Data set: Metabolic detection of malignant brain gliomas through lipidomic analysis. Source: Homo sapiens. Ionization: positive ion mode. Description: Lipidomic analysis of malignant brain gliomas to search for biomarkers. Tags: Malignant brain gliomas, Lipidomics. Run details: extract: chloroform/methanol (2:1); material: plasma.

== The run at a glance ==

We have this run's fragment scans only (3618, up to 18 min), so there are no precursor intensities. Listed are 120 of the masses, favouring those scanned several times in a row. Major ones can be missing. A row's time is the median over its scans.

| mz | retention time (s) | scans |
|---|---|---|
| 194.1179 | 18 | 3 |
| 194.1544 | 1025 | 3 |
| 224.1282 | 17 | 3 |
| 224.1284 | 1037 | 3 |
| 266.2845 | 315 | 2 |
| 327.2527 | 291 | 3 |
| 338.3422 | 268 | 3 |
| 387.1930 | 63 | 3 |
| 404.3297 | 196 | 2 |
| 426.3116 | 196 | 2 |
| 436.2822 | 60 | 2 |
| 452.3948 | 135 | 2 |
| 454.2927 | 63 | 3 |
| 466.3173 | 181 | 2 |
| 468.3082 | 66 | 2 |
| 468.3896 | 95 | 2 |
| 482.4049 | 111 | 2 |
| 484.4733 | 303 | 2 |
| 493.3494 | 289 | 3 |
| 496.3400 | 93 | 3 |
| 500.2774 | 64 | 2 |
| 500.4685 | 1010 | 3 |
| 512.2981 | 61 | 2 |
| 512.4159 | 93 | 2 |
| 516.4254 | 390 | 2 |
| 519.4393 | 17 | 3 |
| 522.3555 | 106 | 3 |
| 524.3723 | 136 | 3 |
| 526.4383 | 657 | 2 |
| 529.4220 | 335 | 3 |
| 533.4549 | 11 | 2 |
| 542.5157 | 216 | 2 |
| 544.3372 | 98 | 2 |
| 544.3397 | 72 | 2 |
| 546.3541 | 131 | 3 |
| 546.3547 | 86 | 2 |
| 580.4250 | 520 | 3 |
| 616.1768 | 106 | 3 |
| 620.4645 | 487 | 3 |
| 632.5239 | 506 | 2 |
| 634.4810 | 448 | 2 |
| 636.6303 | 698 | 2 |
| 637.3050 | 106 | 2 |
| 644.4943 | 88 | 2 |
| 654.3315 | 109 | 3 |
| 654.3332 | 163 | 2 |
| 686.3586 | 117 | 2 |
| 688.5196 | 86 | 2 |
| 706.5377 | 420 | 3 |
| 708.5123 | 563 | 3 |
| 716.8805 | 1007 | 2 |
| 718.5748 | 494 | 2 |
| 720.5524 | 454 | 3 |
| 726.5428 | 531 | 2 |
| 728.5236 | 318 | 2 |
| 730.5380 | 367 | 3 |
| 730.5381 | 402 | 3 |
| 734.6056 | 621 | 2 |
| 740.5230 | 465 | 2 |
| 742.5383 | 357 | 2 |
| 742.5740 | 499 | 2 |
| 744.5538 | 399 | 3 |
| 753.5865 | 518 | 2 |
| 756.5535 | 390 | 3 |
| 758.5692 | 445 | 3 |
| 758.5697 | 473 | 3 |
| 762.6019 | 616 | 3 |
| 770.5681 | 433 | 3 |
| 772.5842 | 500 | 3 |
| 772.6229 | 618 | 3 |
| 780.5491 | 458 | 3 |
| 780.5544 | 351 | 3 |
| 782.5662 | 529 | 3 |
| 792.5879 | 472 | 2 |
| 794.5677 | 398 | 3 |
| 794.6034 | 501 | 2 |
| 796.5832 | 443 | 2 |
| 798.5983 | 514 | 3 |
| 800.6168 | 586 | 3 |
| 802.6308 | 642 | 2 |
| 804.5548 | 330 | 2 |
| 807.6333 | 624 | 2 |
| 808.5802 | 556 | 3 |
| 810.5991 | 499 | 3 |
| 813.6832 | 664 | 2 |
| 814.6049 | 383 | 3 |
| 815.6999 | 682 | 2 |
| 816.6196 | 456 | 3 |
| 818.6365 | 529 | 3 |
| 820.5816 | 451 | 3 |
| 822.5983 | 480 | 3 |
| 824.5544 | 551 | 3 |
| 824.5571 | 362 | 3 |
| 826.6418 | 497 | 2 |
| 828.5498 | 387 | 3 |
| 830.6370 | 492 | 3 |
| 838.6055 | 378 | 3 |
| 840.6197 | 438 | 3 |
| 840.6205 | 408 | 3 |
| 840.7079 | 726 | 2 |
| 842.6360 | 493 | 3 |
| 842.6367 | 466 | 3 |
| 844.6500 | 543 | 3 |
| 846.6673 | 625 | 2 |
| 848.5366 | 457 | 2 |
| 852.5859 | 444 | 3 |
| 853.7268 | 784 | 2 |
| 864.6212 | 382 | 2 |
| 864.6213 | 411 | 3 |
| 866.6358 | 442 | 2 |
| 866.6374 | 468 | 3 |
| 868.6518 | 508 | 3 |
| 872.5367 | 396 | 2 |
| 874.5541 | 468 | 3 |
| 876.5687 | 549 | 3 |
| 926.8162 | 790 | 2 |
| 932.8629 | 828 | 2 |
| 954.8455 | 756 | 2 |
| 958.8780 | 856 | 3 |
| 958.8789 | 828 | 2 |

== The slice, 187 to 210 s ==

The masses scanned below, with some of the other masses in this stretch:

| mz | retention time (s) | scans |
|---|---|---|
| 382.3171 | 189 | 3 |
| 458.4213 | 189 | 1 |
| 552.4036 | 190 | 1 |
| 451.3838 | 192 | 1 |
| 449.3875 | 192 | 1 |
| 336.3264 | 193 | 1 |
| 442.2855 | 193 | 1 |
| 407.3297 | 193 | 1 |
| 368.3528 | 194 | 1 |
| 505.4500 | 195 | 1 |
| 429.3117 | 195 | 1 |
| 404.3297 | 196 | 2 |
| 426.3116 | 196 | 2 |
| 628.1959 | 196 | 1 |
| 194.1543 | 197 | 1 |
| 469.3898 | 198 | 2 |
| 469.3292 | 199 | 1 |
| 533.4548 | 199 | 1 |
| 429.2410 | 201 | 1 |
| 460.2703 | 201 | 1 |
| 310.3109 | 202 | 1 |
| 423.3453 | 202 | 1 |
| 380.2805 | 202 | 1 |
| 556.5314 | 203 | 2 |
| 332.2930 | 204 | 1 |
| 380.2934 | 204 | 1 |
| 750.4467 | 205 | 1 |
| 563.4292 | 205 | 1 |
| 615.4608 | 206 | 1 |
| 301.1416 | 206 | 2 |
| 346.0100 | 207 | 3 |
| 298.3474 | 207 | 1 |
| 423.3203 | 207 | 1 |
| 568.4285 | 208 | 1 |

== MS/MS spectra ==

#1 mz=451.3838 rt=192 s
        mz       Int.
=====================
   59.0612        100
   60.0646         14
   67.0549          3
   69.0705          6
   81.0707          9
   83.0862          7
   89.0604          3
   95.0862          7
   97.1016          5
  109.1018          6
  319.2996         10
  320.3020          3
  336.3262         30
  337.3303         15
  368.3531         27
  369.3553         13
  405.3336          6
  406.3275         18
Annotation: Precursor loses C2H7N to 406.3275. By mass alone: 109.1018 C8H13+, 95.0862 C7H11+, 83.0862 C6H11+, 81.0707 C6H9+, 69.0705 C5H9+, 59.0612 C2H7N2+.

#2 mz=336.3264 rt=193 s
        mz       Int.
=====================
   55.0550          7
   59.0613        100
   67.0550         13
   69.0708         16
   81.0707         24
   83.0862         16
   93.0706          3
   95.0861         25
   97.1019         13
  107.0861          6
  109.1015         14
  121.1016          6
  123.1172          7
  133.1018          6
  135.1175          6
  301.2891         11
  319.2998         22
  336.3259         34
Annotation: The ion is C22H42NO+. A better scan would help confirm this. (p = 0.94).
Fragment ions:
55.0550 C4H7+
67.0550 C5H7+
69.0708 C5H9+
81.0707 C6H9+
83.0862 C6H11+
95.0861 C7H11+
97.1019 C7H13+
107.0861 C8H11+
109.1015 C8H13+
121.1016 C9H13+
123.1172 C9H15+
133.1018 C10H13+
135.1175 C10H15+
301.2891 C22H37+ (H2O + NH3 lost)
319.2998 C22H39O+ (NH3 lost)
336.3259 precursor

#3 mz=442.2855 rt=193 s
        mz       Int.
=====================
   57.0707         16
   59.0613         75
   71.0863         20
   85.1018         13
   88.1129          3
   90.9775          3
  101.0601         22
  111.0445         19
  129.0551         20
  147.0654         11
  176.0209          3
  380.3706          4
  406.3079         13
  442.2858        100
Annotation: By mass alone: 129.0551 C6H9O3+, 111.0445 C6H7O2+, 101.0601 C5H9O2+, 85.1018 C6H13+, 71.0863 C5H11+, 59.0613 C2H7N2+, 57.0707 C4H9+.

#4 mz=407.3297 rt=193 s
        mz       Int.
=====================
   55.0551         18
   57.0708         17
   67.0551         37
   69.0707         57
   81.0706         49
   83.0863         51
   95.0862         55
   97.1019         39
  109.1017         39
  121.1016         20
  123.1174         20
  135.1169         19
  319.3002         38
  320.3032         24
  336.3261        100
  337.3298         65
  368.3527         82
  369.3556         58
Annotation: By mass alone: 135.1169 C10H15+, 123.1174 C9H15+, 121.1016 C9H13+, 109.1017 C8H13+, 97.1019 C7H13+, 95.0862 C7H11+, 83.0863 C6H11+, 81.0706 C6H9+, 69.0707 C5H9+, 67.0551 C5H7+, 57.0708 C4H9+, 55.0551 C4H7+.

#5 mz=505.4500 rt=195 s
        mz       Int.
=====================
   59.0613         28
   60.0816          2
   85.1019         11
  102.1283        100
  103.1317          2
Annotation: By mass alone: 102.1283 C6H16N+, 85.1019 C6H13+, 59.0613 C2H7N2+. Candidate ion formulas, none certain: C35H57N2+, score 0.31.

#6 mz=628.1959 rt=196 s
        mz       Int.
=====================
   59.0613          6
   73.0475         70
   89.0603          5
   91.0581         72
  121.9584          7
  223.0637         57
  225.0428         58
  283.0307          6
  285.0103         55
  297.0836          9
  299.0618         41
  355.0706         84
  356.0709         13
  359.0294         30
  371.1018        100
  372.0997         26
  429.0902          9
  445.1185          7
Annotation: Reads as siloxane background ion. (p = 0.95)

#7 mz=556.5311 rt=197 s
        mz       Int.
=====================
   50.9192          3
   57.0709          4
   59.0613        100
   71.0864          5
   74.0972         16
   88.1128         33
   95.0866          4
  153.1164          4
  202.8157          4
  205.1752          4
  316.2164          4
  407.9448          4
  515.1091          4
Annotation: By mass alone: 88.1128 C5H14N+, 74.0972 C4H12N+, 59.0613 C2H7N2+.

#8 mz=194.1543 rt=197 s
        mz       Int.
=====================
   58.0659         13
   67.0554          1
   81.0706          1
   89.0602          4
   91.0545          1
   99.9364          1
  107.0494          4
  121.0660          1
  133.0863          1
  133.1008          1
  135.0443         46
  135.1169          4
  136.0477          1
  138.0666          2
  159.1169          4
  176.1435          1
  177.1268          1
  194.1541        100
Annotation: C12H20NO+; most likely C12H19NO as [M+H]+. No structure assigned.

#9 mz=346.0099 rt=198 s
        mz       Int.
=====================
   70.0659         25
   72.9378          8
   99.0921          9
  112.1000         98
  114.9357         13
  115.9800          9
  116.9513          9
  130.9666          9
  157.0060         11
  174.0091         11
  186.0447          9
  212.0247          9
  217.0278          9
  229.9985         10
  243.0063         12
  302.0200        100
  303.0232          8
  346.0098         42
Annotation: Reads as iron adduct ion (FeC10H14N2O8+). (p = 0.72)

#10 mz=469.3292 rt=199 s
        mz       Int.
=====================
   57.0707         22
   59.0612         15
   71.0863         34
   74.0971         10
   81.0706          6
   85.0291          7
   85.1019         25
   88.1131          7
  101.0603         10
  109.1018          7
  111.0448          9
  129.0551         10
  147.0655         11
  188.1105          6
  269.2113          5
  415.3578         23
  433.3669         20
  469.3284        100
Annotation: Ion formula probably C28H46NaO4+. Another ion of the same compound would help confirm this. (p = 0.51).
Fragment ions:
57.0707 C4H9+
71.0863 C5H11+
81.0706 C6H9+
85.0291 C4H5O2+
85.1019 C6H13+
101.0603 C5H9O2+
109.1018 C8H13+
111.0448 C6H7O2+
129.0551 C6H9O3+
147.0655 C6H11O4+
269.2113 C16H29O3+
469.3284 precursor

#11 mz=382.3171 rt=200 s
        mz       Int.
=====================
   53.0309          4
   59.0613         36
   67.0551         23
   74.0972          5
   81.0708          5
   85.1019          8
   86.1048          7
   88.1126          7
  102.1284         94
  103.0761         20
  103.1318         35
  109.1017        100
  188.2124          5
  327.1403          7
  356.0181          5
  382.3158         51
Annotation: By mass alone: 109.1017 C8H13+, 103.0761 C5H11O2+, 102.1284 C6H16N+, 88.1126 C5H14N+, 85.1019 C6H13+, 67.0551 C5H7+, 59.0613 C2H7N2+. Candidate ion formulas, none certain: C20H40N5O2+, score 0.37.

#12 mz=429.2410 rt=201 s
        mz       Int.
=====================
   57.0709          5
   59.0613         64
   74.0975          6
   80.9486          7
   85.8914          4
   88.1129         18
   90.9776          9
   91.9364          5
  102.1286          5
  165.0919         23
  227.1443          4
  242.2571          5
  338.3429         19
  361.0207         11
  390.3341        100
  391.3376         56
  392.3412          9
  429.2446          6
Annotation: By mass alone: 102.1286 C6H16N+, 88.1129 C5H14N+, 74.0975 C4H12N+, 59.0613 C2H7N2+.

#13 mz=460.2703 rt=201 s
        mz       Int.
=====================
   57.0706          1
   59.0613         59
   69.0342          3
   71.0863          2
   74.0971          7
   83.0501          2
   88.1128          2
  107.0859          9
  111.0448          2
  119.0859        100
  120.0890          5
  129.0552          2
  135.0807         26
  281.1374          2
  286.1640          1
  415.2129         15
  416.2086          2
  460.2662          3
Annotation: By mass alone: 119.0859 C9H11+, 107.0859 C8H11+, 74.0971 C4H12N+, 59.0613 C2H7N2+. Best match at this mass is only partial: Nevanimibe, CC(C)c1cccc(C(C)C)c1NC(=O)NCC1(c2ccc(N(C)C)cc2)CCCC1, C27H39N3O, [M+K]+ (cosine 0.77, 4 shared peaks).

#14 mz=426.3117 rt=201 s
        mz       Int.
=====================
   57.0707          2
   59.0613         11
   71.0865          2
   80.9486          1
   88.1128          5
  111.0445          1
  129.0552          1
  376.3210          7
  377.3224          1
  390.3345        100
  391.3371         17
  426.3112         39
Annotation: By mass alone: 88.1128 C5H14N+, 59.0613 C2H7N2+.

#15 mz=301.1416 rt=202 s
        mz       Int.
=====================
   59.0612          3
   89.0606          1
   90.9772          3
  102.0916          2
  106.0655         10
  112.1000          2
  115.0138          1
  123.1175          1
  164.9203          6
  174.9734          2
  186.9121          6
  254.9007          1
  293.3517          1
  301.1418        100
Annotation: Ion formula probably C16H22NaO4+. May be an in-source fragment.

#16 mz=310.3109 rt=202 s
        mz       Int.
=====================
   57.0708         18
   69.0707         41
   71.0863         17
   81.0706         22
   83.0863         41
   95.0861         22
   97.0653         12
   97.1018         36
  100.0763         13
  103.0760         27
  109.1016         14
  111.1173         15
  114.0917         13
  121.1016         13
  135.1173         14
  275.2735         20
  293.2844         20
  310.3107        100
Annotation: The ion is C20H40NO+. (p = 0.96).
Fragment ions:
57.0708 C4H9+
69.0707 C5H9+
71.0863 C5H11+
81.0706 C6H9+
83.0863 C6H11+
95.0861 C7H11+
97.0653 C6H9O+
97.1018 C7H13+
100.0763 C5H10NO+
109.1016 C8H13+
111.1173 C8H15+
114.0917 C6H12NO+
121.1016 C9H13+
135.1173 C10H15+
275.2735 C20H35+ (H2O + NH3 lost)
293.2844 C20H37O+ (NH3 lost)
310.3107 precursor

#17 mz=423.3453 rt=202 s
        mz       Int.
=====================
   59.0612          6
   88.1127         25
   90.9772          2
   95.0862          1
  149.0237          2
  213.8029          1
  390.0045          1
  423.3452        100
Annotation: By mass alone: 95.0862 C7H11+, 88.1127 C5H14N+, 59.0612 C2H7N2+.

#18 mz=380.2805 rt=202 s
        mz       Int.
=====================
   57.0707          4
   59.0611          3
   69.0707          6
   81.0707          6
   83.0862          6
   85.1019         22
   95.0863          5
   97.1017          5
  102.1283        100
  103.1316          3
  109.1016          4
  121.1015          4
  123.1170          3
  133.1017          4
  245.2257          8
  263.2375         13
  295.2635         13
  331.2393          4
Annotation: Candidate ion formulas, none certain: C22H38NO4+, score 0.72. If C22H38NO4+: assigned ions: 295.2635 C19H35O2+, 263.2375 C18H31O+, 102.1283 C6H16N+, 97.1017 C7H13+, 95.0863 C7H11+, 85.1019 C6H13+, 83.0862 C6H11+, 81.0707 C6H9+, 69.0707 C5H9+.

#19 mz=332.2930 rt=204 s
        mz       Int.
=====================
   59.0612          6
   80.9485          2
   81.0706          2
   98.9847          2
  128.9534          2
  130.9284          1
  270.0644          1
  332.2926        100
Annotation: The ion is C20H39NNaO+. Another ion of the same compound would help confirm this.

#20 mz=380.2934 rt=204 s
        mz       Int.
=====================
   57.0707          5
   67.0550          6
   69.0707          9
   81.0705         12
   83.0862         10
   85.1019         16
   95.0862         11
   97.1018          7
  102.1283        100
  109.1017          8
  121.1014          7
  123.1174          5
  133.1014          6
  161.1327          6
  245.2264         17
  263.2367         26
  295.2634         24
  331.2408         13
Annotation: By mass alone: 161.1327 C12H17+, 133.1014 C10H13+, 123.1174 C9H15+, 121.1014 C9H13+, 109.1017 C8H13+, 102.1283 C6H16N+, 97.1018 C7H13+, 95.0862 C7H11+, 85.1019 C6H13+, 83.0862 C6H11+, 81.0705 C6H9+, 69.0707 C5H9+, 67.0550 C5H7+, 57.0707 C4H9+. Candidate ion formulas, none certain: C19H43NO4P+, score 0.23; C26H38NO+, score 0.19.

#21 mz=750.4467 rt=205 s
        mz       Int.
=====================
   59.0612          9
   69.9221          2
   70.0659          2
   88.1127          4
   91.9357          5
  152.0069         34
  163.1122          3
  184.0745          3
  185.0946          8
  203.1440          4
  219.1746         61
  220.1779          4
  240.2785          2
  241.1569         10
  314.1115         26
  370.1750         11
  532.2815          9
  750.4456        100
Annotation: Tentatively CC(C)(C)c1cc(Cn2c(=O)n(Cc3cc(C(C)(C)C)c(O)c(C(C)(C)C)c3)c(=O)n(Cc3cc(C(C)(C)C)c(O)c(C(C)(C)C)c3)c2=O)ccc1O (C44H61N3O6, [M+Na]+). (p = 0.61).
Fragment ions:
59.0612 C2H7N2+
88.1127 C5H14N+
152.0069 C3H3N3NaO3+
163.1122 C11H15O+
185.0946 C11H14NaO+
203.1440 C14H19O+
219.1746 C15H23O+
314.1115 C14H17N3NaO4+
370.1750 C18H25N3NaO4+
750.4456 precursor
Chance of each structure for C44H61N3O6 [M+Na]+:
CC(C)(C)c1cc(Cn2c(=O)n(Cc3cc(C(C)(C)C)c(O)c(C(C)(C)C)c3)c(=O)n(Cc3cc(C(C)(C)C)c(O)c(C(C)(C)C)c3)c2=O)ccc1O: 61%
other: 39%

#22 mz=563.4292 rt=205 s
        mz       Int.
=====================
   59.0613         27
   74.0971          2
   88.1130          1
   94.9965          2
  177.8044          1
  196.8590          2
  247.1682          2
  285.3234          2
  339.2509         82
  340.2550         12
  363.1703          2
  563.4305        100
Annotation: C32H60NaO6+; most likely C32H60O6 as [M+Na]+. No structure assigned. Another ion of the same compound would help confirm this. (p = 0.75).
Fragment ions:
339.2509 C18H36NaO4+
563.4305 precursor

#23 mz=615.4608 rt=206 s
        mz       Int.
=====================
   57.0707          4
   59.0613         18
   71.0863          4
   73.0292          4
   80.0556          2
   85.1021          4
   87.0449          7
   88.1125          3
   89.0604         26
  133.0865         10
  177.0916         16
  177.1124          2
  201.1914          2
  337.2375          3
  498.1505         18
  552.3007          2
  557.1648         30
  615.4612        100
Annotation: C36H64NaO6+; most likely C36H64O6 as [M+Na]+. No structure assigned. A better scan would help confirm this. (p = 0.79).
Fragment ions:
57.0707 C4H9+
71.0863 C5H11+
73.0292 C3H5O2+
85.1021 C6H13+
87.0449 C4H7O2+
177.0916 C11H13O2+
615.4612 precursor

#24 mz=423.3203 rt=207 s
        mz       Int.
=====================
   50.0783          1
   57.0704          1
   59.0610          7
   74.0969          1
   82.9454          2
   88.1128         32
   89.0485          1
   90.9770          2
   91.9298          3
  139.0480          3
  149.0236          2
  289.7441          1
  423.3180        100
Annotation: By mass alone: 88.1128 C5H14N+, 59.0610 C2H7N2+. Candidate ion formulas, none certain: C24H43N2O4+, score 0.18.

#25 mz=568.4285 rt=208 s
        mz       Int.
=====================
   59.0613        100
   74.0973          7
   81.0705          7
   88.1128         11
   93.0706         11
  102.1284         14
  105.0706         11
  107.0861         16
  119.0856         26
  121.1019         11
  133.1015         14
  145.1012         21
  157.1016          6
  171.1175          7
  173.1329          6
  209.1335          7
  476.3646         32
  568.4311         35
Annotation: By mass alone: 173.1329 C13H17+, 171.1175 C13H15+, 157.1016 C12H13+, 145.1012 C11H13+, 133.1015 C10H13+, 121.1019 C9H13+, 119.0856 C9H11+, 107.0861 C8H11+, 105.0706 C8H9+, 102.1284 C6H16N+, 93.0706 C7H9+, 88.1128 C5H14N+, 81.0705 C6H9+, 74.0973 C4H12N+, 59.0613 C2H7N2+.

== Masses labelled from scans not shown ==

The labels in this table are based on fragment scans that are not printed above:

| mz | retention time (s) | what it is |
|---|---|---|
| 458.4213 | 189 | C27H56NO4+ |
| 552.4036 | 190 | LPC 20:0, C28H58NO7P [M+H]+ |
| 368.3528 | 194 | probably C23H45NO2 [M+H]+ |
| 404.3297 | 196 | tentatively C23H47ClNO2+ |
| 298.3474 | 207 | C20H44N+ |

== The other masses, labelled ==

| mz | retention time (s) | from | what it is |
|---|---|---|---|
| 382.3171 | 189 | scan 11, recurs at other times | unknown (perhaps background, or a peak's tail) |
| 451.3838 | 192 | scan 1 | unknown |
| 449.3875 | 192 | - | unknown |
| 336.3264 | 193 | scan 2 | probably C22H42NO+ |
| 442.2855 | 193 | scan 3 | unknown |
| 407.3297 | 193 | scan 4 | unknown |
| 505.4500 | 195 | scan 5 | unknown |
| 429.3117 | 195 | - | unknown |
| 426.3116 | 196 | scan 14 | unknown |
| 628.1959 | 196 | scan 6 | probably a siloxane background ion |
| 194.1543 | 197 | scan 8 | probably C12H19NO [M+H]+ |
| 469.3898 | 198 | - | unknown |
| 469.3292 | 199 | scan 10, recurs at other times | tentatively C28H46NaO4+ (perhaps background, or a peak's tail) |
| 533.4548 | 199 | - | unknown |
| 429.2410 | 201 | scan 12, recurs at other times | unknown (perhaps background, or a peak's tail) |
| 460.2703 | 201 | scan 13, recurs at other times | unknown (perhaps background, or a peak's tail) |
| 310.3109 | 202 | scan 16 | C20H40NO+ |
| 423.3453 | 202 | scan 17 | unknown |
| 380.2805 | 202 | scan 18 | unknown |
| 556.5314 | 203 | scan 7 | unknown |
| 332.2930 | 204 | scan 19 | probably C20H39NNaO+ |
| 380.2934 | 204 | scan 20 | unknown |
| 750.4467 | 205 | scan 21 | tentatively CC(C)(C)c1cc(Cn2c(=O)n(Cc3cc(C(C)(C)C)c(O)c(C(C)(C)C)c3)c(=O)n(Cc3cc(C(C)(C)C)c(O)c(C(C)(C)C)c3)c2=O)ccc1O, C44H61N3O6 [M+Na]+, usually a lab contaminant |
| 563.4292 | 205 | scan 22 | probably C32H60O6 [M+Na]+ |
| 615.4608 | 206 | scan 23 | probably C36H64O6 [M+Na]+ |
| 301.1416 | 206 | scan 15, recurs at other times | tentatively C16H22NaO4+ (perhaps background, or a peak's tail) |
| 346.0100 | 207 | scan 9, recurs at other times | probably an iron adduct ion (perhaps background, or a peak's tail) |
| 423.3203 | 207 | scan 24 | unknown |
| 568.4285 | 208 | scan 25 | unknown |